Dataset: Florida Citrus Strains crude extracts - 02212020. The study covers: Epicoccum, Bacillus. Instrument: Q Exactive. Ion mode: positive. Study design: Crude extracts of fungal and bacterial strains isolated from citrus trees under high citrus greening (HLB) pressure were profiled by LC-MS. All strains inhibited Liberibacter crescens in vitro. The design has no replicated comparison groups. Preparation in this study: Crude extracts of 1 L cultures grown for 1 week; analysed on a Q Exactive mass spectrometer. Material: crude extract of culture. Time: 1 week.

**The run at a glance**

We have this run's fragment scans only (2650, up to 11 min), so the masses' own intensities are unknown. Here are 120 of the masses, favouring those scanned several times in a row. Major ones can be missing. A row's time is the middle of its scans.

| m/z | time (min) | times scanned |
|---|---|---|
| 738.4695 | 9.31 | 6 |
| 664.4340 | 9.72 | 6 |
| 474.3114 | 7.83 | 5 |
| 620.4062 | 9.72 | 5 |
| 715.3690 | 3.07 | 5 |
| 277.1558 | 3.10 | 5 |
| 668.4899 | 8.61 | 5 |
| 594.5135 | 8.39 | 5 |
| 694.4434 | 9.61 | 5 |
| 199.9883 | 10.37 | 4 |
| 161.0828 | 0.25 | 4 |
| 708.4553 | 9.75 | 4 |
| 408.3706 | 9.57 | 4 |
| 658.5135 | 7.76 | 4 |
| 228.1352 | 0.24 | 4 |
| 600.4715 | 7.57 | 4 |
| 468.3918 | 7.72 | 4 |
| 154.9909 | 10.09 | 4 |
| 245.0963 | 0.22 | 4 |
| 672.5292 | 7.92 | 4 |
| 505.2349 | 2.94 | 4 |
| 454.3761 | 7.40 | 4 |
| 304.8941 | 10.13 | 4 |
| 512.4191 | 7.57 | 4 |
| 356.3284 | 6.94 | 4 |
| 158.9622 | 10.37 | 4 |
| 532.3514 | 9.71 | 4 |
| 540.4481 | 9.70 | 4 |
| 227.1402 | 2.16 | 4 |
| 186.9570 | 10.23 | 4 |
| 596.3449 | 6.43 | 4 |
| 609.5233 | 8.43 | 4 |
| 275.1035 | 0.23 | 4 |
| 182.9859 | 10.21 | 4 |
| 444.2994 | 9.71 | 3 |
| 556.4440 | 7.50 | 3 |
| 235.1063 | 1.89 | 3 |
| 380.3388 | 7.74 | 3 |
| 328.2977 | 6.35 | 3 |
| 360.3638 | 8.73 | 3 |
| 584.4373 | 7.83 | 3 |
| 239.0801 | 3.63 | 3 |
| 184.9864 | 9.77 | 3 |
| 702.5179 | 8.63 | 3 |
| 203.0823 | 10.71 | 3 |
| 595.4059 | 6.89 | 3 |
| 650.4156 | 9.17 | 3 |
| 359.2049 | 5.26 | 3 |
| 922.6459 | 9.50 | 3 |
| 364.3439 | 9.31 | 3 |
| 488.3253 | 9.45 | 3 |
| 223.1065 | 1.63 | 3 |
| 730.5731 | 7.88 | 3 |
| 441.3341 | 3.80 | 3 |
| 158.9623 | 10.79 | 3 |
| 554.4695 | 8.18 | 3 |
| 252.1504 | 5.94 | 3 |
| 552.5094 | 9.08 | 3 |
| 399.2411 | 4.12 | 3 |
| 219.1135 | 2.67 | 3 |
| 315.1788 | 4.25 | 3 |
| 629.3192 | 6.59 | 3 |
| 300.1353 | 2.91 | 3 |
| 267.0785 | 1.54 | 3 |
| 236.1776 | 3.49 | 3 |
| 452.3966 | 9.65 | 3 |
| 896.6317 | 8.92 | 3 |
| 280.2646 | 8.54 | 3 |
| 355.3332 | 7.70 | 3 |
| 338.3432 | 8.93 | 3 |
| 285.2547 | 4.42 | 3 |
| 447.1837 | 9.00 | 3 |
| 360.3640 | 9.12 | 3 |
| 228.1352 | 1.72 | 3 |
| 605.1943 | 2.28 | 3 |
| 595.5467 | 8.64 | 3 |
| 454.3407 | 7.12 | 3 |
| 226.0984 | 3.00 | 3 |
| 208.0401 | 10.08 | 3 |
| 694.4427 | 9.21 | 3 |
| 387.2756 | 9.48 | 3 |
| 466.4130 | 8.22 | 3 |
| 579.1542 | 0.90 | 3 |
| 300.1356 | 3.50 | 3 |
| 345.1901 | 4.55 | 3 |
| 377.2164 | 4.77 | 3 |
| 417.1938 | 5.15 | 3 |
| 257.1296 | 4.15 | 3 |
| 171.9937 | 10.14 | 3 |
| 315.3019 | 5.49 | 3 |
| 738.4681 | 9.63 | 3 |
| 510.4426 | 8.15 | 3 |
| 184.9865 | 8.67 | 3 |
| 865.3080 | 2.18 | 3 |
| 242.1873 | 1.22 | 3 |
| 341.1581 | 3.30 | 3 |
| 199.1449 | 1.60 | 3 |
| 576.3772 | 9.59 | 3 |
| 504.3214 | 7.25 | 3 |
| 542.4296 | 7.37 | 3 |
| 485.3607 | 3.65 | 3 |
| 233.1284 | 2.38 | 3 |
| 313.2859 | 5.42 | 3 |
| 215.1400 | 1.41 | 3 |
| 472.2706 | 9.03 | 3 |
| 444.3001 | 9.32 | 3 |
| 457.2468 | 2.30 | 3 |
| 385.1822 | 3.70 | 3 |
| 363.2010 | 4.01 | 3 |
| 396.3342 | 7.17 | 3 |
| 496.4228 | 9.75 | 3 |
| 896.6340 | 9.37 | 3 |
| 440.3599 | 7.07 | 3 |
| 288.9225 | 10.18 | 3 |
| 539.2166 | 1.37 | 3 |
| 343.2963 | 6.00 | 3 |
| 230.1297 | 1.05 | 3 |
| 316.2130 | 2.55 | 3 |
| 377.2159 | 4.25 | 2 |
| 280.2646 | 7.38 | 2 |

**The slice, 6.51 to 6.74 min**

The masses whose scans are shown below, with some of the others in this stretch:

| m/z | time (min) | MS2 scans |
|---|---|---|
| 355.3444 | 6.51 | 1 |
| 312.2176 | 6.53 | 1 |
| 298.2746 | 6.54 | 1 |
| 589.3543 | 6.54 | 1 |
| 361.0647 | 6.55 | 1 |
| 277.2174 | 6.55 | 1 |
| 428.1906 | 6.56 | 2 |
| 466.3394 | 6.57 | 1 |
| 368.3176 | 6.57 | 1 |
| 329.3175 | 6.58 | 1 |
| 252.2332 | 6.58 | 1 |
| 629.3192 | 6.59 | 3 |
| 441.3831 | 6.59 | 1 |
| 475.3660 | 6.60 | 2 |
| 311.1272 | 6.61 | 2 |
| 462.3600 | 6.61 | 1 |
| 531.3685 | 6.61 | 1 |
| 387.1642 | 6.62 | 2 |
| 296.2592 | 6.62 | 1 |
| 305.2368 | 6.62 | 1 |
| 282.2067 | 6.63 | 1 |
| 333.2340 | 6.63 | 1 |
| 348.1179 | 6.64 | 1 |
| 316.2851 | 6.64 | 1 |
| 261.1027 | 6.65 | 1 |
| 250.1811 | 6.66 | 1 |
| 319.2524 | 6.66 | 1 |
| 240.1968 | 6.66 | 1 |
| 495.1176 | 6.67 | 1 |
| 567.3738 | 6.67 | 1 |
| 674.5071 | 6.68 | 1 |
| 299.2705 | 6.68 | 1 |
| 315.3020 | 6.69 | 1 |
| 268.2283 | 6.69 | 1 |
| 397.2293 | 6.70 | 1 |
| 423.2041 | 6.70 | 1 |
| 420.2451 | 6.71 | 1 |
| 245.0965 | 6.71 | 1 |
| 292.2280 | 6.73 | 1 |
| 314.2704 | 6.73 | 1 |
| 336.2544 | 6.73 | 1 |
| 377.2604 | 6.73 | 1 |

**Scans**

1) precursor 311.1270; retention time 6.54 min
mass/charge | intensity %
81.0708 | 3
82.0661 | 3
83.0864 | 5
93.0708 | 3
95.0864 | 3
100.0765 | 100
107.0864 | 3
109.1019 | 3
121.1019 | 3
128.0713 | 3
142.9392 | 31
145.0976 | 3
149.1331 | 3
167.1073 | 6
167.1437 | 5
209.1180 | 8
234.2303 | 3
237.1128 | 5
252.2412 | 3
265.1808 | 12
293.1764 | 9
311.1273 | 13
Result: Small ions: 100.0765 C5H10NO+, 83.0864 C6H11+.

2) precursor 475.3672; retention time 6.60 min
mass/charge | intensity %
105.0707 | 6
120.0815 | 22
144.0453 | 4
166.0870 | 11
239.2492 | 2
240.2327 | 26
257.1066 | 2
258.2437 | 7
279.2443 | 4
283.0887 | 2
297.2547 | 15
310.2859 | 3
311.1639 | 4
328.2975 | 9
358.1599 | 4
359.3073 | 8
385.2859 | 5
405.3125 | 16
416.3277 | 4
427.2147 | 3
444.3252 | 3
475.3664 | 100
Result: C27H47N4O3+; most likely C27H46N4O3 as [M+H]+. No structure assigned.
Candidates for C27H46N4O3 [M+H]+, with the chance of each:
  12% CN=C(NC)NCCCCCCCCCCCCCCC(=O)NC(Cc1ccccc1)C(=O)O (in silico)
  88% not listed
Assigned peaks:
  105.0707 = C8H9+
  120.0815 = C8H10N+
  144.0453 = C9H6NO+
  166.0870 = C9H12NO2+
  239.2492 = C15H31N2+
  240.2327 = C15H30NO+
  258.2437 = C15H32NO2+
  279.2443 = C17H31N2O+
  297.2547 = C17H33N2O2+
  310.2859 = C18H36N3O+
  328.2975 = C18H38N3O2+
  359.3073 = C23H39N2O+
  385.2859 = C24H37N2O2+
  405.3125 = C24H41N2O3+
  444.3252 = C26H42N3O3+
  475.3664 = precursor

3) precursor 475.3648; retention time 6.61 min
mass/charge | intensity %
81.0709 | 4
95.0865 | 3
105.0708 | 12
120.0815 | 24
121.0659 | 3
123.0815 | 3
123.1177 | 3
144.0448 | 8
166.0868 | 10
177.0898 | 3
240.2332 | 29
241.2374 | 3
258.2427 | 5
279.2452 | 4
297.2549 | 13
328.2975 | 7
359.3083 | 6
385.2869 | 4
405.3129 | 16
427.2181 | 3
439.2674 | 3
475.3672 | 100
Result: C27H47N4O3+; most likely C27H46N4O3 as [M+H]+. No structure assigned.
Candidates for C27H46N4O3 [M+H]+, with the chance of each:
  12% CN=C(NC)NCCCCCCCCCCCCCCC(=O)NC(Cc1ccccc1)C(=O)O (in silico)
  88% not listed
Assigned peaks:
  81.0709 = C6H9+
  95.0865 = C7H11+
  105.0708 = C8H9+
  120.0815 = C8H10N+
  121.0659 = C8H9O+
  123.0815 = C8H11O+
  123.1177 = C9H15+
  144.0448 = C9H6NO+
  166.0868 = C9H12NO2+
  177.0898 = C9H11N3O+•
  240.2332 = C15H30NO+
  279.2452 = C17H31N2O+
  297.2549 = C17H33N2O2+
  328.2975 = C18H38N3O2+
  359.3083 = C23H39N2O+
  385.2869 = C24H37N2O2+
  405.3129 = C24H41N2O3+
  475.3672 = precursor

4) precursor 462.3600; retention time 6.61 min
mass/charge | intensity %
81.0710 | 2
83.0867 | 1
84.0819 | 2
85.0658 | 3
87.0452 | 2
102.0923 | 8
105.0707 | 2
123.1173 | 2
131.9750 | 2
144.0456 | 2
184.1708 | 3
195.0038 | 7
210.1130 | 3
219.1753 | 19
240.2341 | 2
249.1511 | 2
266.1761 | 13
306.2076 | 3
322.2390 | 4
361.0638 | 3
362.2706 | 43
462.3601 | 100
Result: C28H48NO4+; most likely C28H47NO4 as [M+H]+. No structure assigned.
Candidates for C28H47NO4 [M+H]+, with the chance of each:
  18% CC(C)(C)c1cc(CCC(=O)OCCN2C(C)(C)CC(O)CC2(C)C)cc(C(C)(C)C)c1O (in silico)
  6% CC(C)(C)c1cc(CCC(=O)OC2CC(C)(C)N(CCO)C(C)(C)C2)cc(C(C)(C)C)c1O
  5% CCCCc1cc(CCC(=O)OCCN2C(C)(C)CC(O)CC2(C)C)cc(CCCC)c1O
  71% not listed
Assigned peaks:
  81.0710 = C6H9+
  84.0819 = C5H10N+
  85.0658 = C5H9O+
  102.0923 = C5H12NO+
  105.0707 = C8H9+
  123.1173 = C9H15+
  184.1708 = C11H22NO+
  210.1130 = C11H16NO3+
  219.1753 = C15H23O+
  240.2341 = C15H30NO+
  266.1761 = C15H24NO3+
  306.2076 = C18H28NO3+
  322.2390 = C19H32NO3+
  362.2706 = C22H36NO3+
  462.3601 = precursor

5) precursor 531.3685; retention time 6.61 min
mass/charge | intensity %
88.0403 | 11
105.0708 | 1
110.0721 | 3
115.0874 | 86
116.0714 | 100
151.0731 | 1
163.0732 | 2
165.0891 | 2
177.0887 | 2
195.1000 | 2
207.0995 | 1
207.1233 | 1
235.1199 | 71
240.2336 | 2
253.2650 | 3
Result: Small ions: 116.0714 C5H10NO2+, 115.0874 C5H11N2O+, 88.0403 C3H6NO2+.

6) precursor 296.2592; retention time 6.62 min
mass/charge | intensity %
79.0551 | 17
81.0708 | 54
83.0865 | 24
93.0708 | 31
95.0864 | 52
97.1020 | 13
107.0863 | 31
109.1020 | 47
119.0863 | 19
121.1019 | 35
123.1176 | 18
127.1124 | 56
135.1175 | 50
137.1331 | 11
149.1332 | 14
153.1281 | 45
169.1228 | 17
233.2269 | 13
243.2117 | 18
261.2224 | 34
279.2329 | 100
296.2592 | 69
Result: Ion formula C18H34NO2+; adduct and structure open.
Assigned peaks:
  79.0551 = C6H7+
  81.0708 = C6H9+
  83.0865 = C6H11+
  93.0708 = C7H9+
  95.0864 = C7H11+
  97.1020 = C7H13+
  107.0863 = C8H11+
  109.1020 = C8H13+
  119.0863 = C9H11+
  121.1019 = C9H13+
  123.1176 = C9H15+
  127.1124 = C8H15O+
  135.1175 = C10H15+
  137.1331 = C10H17+
  149.1332 = C11H17+
  153.1281 = C10H17O+
  169.1228 = C10H17O2+
  233.2269 = C17H29+
  243.2117 = C18H27+
  261.2224 = C18H29O+
  279.2329 = C18H31O2+
  296.2592 = precursor

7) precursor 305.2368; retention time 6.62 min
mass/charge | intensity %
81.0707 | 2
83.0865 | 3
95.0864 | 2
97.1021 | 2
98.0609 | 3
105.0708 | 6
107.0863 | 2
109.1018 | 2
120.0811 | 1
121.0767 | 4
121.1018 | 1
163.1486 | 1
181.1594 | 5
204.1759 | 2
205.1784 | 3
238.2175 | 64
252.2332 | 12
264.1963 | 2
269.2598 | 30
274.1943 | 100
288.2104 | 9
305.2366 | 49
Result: Neutral losses: CH5N to 274.1943, HCl to 269.2598. Small ions: 105.0708 C8H9+.

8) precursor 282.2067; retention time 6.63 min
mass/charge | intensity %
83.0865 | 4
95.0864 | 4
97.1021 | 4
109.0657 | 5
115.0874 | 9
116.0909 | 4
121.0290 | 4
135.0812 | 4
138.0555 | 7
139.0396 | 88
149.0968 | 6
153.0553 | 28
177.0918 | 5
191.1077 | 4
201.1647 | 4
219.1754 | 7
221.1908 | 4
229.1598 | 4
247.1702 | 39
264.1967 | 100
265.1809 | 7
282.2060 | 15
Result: Tentative composition C16H28NO3+.
Assigned peaks:
  95.0864 = C7H11+
  109.0657 = C7H9O+
  138.0555 = C7H8NO2+
  139.0396 = C7H7O3+
  149.0968 = C10H13O+
  153.0553 = C8H9O3+
  219.1754 = C15H23O+
  229.1598 = C16H21O+
  247.1702 = C16H23O2+
  264.1967 = C16H26NO2+
  265.1809 = C16H25O3+
  282.2060 = precursor

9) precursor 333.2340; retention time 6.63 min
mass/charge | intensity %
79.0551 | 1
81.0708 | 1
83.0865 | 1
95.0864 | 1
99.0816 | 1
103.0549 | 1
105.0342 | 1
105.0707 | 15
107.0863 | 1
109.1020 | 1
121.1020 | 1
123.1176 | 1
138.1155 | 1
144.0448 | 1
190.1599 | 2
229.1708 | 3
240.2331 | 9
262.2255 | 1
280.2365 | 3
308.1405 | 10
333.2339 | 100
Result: C23H29N2+; most likely C23H28N2 as [M+H]+. No structure assigned.

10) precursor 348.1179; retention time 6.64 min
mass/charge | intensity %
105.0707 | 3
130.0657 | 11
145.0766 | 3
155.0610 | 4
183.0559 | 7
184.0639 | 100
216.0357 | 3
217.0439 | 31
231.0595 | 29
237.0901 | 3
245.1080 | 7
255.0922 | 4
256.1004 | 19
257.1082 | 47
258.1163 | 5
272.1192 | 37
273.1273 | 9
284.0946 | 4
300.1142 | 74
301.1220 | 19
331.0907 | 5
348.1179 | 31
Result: C20H18N3OS+; most likely C20H17N3OS as [M+H]+. No structure assigned. Likely class: Indoles and derivatives.
Assigned peaks:
  130.0657 = C9H8N+
  183.0559 = C11H7N2O+
  184.0639 = C11H8N2O+•
  217.0439 = C11H9N2OS+
  231.0595 = C12H11N2OS+
  245.1080 = C17H13N2+
  256.1004 = C18H12N2+•
  257.1082 = C18H13N2+
  272.1192 = C18H14N3+
  300.1142 = C19H14N3O+
  301.1220 = C19H15N3O+•
  331.0907 = C20H15N2OS+
  348.1179 = precursor

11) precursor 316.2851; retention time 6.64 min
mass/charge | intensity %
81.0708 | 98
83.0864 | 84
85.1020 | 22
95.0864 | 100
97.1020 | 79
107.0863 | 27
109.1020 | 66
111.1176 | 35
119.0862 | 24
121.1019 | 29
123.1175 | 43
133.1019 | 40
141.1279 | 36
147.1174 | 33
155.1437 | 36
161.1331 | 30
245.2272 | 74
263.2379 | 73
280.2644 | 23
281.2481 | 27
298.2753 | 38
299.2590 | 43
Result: Ion formula C18H38NO3+; adduct and structure open.
Assigned peaks:
  81.0708 = C6H9+
  83.0864 = C6H11+
  85.1020 = C6H13+
  95.0864 = C7H11+
  97.1020 = C7H13+
  107.0863 = C8H11+
  109.1020 = C8H13+
  111.1176 = C8H15+
  119.0862 = C9H11+
  121.1019 = C9H13+
  123.1175 = C9H15+
  133.1019 = C10H13+
  141.1279 = C9H17O+
  147.1174 = C11H15+
  155.1437 = C10H19O+
  161.1331 = C12H17+
  245.2272 = C18H29+
  263.2379 = C18H31O+
  280.2644 = C18H34NO+
  281.2481 = C18H33O2+
  298.2753 = C18H36NO2+
  299.2590 = C18H35O3+

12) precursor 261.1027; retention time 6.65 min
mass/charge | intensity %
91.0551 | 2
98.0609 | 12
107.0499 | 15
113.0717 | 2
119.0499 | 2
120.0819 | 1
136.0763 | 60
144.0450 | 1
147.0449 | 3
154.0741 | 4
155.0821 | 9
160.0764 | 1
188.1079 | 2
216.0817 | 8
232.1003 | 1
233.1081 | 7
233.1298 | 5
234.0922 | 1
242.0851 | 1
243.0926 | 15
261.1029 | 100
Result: C17H13N2O+; most likely C17H12N2O as [M+H]+. No structure assigned.

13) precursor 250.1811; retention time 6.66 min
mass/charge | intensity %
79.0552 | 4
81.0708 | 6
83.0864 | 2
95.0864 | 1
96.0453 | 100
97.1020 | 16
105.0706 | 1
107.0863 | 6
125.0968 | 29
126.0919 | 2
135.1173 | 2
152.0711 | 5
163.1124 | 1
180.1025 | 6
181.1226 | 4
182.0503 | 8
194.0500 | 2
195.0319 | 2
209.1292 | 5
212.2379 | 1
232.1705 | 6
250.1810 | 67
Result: C15H24NO2+; most likely C15H23NO2 as [M+H]+. No structure assigned.
Candidates for C15H23NO2 [M+H]+, with the chance of each:
  51% 1-(2,3-dihydro-1H-pyrrol-1-yl)-2-methyldec-8-ene-1,3-dione, CC=CCCCCC(=O)C(C)C(=O)N1C=CCC1
  49% not listed
Assigned peaks:
  79.0552 = C6H7+
  81.0708 = C6H9+
  96.0453 = C5H6NO+
  97.1020 = C7H13+
  107.0863 = C8H11+
  125.0968 = C8H13O+
  152.0711 = C8H10NO2+
  180.1025 = C10H14NO2+
  232.1705 = C15H22NO+
  250.1810 = precursor

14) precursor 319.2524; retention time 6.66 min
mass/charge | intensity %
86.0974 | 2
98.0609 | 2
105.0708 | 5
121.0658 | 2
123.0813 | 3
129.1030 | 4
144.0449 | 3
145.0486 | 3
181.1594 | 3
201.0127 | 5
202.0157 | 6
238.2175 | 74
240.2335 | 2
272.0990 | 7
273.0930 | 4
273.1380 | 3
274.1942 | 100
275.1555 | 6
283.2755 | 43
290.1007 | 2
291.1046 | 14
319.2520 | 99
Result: Neutral losses: HCl to 283.2755, C2H7N to 274.1942.

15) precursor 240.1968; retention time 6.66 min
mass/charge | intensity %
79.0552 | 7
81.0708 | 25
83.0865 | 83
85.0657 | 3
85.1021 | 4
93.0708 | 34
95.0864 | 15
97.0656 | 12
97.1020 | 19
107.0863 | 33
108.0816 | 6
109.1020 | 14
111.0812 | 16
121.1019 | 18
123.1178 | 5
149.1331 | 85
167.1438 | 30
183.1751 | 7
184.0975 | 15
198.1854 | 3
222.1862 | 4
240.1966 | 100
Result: Ion formula C14H26NO2+; adduct and structure open.
Assigned peaks:
  79.0552 = C6H7+
  81.0708 = C6H9+
  83.0865 = C6H11+
  85.0657 = C5H9O+
  85.1021 = C6H13+
  93.0708 = C7H9+
  95.0864 = C7H11+
  97.0656 = C6H9O+
  97.1020 = C7H13+
  107.0863 = C8H11+
  108.0816 = C7H10N+
  109.1020 = C8H13+
  111.0812 = C7H11O+
  121.1019 = C9H13+
  123.1178 = C9H15+
  149.1331 = C11H17+
  167.1438 = C11H19O+
  183.1751 = C12H23O+
  222.1862 = C14H24NO+
  240.1966 = precursor

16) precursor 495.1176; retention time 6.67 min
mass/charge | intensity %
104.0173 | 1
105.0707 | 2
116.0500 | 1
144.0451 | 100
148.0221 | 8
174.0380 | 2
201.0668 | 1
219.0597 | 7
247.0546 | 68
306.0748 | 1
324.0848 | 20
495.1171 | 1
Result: Tentative formulas, best first: C26H20N2NaO7+ 0.19; C24H23N4O4S2+ 0.11.

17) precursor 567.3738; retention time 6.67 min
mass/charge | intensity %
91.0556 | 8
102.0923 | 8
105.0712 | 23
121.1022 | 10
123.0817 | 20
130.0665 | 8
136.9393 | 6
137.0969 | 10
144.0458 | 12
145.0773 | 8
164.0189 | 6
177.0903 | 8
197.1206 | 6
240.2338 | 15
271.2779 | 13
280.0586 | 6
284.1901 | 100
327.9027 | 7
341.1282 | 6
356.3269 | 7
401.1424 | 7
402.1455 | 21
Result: The ion at 284.1901 would be the monomer if this is a proton-bound dimer. Small ions: 145.0773 C9H9N2+, 137.0969 C9H13O+, 123.0817 C8H11O+, 121.1022 C9H13+, 102.0923 C5H12NO+.

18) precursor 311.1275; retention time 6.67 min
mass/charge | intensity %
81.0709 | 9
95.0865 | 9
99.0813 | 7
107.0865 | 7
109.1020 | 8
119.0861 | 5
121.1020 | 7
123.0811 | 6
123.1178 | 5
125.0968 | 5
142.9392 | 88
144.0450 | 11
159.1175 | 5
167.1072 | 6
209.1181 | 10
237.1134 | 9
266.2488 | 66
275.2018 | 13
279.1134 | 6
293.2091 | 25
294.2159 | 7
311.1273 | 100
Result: Small ions: 159.1175 C12H15+, 125.0968 C8H13O+, 123.1178 C9H15+, 123.0811 C8H11O+, 121.1020 C9H13+, 119.0861 C9H11+, 109.1020 C8H13+, 107.0865 C8H11+, 99.0813 C6H11O+, 95.0865 C7H11+, 81.0709 C6H9+.

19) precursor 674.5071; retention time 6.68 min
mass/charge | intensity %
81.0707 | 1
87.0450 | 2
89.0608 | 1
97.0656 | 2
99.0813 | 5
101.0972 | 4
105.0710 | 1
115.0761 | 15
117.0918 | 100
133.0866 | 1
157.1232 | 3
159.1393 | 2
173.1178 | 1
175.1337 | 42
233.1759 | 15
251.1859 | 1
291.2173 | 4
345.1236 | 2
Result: Likely PPG (11), CC(O)COC(C)COC(C)COC(C)COC(C)COC(C)COC(C)COC(C)COC(C)COC(C)COC(C)CO (C33H68O12, [M+NH4]+). Likely class: Organooxygen compounds.
Candidates for C33H68O12 [M+NH4]+, with the chance of each:
  71% PPG (11), CC(O)COC(C)COC(C)COC(C)COC(C)COC(C)COC(C)COC(C)COC(C)COC(C)COC(C)CO
  29% not listed
Assigned peaks:
  99.0813 = C6H11O+
  115.0761 = C6H11O2+
  117.0918 = C6H13O2+
  175.1337 = C9H19O3+
  233.1759 = C12H25O4+
  291.2173 = C15H31O5+

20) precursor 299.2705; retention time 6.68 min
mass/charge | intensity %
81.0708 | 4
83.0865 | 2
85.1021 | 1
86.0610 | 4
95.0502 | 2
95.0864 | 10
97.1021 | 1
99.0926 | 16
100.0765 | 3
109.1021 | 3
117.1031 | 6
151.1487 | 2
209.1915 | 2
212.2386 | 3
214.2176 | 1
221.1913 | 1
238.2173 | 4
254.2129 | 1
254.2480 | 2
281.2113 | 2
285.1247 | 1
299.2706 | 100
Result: Tentative composition C17H35N2O2+.
Candidates for C17H34N2O2 [M+H]+, with the chance of each:
  20% N-(5-amino-5-oxopentyl)dodecanamide, CCCCCCCCCCCC(=O)NCCCCC(N)=O
  4% N-[(2S)-1-amino-3-methyl-1-oxobutan-2-yl]dodecanamide, CCCCCCCCCCCC(=O)NC(C(N)=O)C(C)C
  76% not listed
Assigned peaks:
  81.0708 = C6H9+
  83.0865 = C6H11+
  85.1021 = C6H13+
  86.0610 = C4H8NO+
  95.0502 = C6H7O+
  95.0864 = C7H11+
  97.1021 = C7H13+
  99.0926 = C5H11N2+
  100.0765 = C5H10NO+
  109.1021 = C8H13+
  117.1031 = C5H13N2O+
  151.1487 = C11H19+
  209.1915 = C14H25O+
  212.2386 = C14H30N+
  214.2176 = C13H28NO+
  221.1913 = C15H25O+
  238.2173 = C15H28NO+
  254.2129 = C15H28NO2+
  299.2706 = precursor

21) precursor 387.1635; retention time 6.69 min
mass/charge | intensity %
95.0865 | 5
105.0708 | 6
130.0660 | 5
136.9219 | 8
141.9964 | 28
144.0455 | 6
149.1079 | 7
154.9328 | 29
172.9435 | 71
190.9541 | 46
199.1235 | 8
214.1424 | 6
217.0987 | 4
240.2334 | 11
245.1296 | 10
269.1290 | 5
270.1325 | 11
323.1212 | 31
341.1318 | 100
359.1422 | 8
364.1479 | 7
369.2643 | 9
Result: Small ions: 149.1079 C9H13N2+, 105.0708 C8H9+.

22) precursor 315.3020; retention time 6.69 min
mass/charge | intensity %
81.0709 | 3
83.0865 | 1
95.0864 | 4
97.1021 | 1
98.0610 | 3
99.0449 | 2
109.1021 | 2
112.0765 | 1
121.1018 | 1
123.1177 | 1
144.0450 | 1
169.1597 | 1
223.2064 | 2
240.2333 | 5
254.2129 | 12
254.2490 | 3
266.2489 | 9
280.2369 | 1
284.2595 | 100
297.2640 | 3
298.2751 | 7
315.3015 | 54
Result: C18H39N2O2+; most likely C18H38N2O2 as [M+H]+. No structure assigned.
Assigned peaks:
  240.2333 = C15H30NO+
  266.2489 = C17H32NO+
  284.2595 = C17H34NO2+
  298.2751 = C18H36NO2+
  315.3015 = precursor

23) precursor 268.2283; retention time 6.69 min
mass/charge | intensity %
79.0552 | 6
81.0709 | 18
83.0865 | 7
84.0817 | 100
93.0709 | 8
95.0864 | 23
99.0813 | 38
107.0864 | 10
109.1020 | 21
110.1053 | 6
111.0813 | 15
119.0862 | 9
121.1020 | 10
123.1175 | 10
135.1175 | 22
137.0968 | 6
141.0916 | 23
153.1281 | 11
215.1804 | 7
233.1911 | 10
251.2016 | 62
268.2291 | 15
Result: Ion formula C16H30NO2+; adduct and structure open.
Assigned peaks:
  79.0552 = C6H7+
  81.0709 = C6H9+
  83.0865 = C6H11+
  84.0817 = C5H10N+
  93.0709 = C7H9+
  95.0864 = C7H11+
  99.0813 = C6H11O+
  107.0864 = C8H11+
  109.1020 = C8H13+
  111.0813 = C7H11O+
  119.0862 = C9H11+
  121.1020 = C9H13+
  123.1175 = C9H15+
  135.1175 = C10H15+
  137.0968 = C9H13O+
  141.0916 = C8H13O2+
  153.1281 = C10H17O+
  215.1804 = C16H23+
  233.1911 = C16H25O+
  251.2016 = C16H27O2+
  268.2291 = precursor

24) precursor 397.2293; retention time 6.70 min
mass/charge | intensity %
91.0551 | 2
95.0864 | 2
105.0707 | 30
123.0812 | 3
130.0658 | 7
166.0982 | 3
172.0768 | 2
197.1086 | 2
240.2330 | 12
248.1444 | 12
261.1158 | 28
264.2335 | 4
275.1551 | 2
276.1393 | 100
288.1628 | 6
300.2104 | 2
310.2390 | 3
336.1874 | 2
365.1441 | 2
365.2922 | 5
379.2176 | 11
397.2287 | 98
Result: C27H29N2O+; most likely C27H28N2O as [M+H]+. No structure assigned.
Candidates for C27H28N2O [M+H]+, with the chance of each:
  20% CN(C)c1ccc(C2C3=C(CC(C)(C)CC3=O)Nc3ccc4ccccc4c32)cc1
  7% CN(C)c1ccc(C2C3=C(CC(C)(C)CC3=O)Nc3c2ccc2ccccc32)cc1
  4% CN(C)c1ccc(C2Nc3ccc4ccccc4c3C3=C2C(=O)CC(C)(C)C3)cc1
  69% not listed
Assigned peaks:
  105.0707 = C8H9+
  130.0658 = C9H8N+
  248.1444 = C18H18N+
  261.1158 = C18H15NO+•
  276.1393 = C19H18NO+
  379.2176 = C27H27N2+
  397.2287 = precursor

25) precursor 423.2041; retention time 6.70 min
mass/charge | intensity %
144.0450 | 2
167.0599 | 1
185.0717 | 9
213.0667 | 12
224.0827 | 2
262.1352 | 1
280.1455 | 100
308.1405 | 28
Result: [M+H]+ of C23H26N4O4; a weak lead is CC(C)CC(NC(=O)c1cc2c(cn1)[nH]c1ccccc12)C(=O)N1CCCC1C(=O)O or something close to it. Likely class: Carboxylic acids and derivatives.
Assigned peaks:
  185.0717 = C11H9N2O+
  213.0667 = C12H9N2O2+
  280.1455 = C17H18N3O+
  308.1405 = C18H18N3O2+

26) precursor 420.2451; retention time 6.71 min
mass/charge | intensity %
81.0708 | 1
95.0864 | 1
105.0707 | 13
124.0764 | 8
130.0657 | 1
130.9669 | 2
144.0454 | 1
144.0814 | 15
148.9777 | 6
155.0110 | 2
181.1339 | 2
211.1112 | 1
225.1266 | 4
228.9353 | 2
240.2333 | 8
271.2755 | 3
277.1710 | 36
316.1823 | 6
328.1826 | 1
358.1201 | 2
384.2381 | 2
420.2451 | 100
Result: Tentative composition C29H30N3+.
Assigned peaks:
  81.0708 = C6H9+
  105.0707 = C8H9+
  144.0814 = C10H10N+
  277.1710 = C19H21N2+
  316.1823 = C21H22N3+
  420.2451 = precursor

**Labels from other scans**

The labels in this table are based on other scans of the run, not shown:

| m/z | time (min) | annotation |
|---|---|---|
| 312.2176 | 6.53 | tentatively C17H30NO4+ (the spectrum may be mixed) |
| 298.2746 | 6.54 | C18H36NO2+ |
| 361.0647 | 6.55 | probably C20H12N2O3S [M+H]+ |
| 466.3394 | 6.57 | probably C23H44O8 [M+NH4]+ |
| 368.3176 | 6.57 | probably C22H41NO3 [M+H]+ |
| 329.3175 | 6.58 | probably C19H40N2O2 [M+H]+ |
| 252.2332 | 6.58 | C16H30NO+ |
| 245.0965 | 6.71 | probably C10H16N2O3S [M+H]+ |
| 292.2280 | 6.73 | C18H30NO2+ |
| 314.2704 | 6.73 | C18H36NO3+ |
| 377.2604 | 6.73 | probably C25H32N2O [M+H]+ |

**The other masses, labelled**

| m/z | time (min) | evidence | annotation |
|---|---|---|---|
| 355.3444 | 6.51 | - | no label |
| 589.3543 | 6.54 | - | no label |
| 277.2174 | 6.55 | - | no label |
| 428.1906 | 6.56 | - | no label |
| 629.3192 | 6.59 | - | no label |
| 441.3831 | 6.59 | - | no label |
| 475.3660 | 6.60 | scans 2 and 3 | probably C27H46N4O3 [M+H]+ |
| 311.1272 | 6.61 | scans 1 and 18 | no label |
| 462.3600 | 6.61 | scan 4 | probably C28H47NO4 [M+H]+ |
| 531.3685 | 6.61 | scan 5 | no label |
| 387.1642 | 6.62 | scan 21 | no label |
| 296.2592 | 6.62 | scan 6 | C18H34NO2+ |
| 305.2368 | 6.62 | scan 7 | no label |
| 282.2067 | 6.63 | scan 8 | tentatively C16H28NO3+ |
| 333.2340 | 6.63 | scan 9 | probably C23H28N2 [M+H]+ |
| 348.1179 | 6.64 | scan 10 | probably C20H17N3OS [M+H]+ |
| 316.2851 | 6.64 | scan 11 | C18H38NO3+ |
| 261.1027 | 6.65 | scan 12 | probably C17H12N2O [M+H]+ |
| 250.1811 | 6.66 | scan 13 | probably C15H23NO2 [M+H]+ |
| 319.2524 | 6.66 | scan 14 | no label |
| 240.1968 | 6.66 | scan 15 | C14H26NO2+ |
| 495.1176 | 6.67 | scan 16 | no label |
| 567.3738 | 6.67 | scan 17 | no label |
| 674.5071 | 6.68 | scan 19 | likely PPG (11), C33H68O12 [M+NH4]+, usually a lab contaminant |
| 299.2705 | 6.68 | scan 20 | tentatively C17H35N2O2+ |
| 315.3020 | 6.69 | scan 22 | probably C18H38N2O2 [M+H]+ |
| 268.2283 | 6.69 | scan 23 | C16H30NO2+ |
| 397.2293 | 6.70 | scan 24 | probably C27H28N2O [M+H]+ |
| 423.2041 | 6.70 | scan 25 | tentatively CC(C)CC(NC(=O)c1cc2c(cn1)[nH]c1ccccc12)C(=O)N1CCCC1C(=O)O or an isomer, C23H26N4O4 [M+H]+ |
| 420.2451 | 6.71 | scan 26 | tentatively C29H30N3+ |
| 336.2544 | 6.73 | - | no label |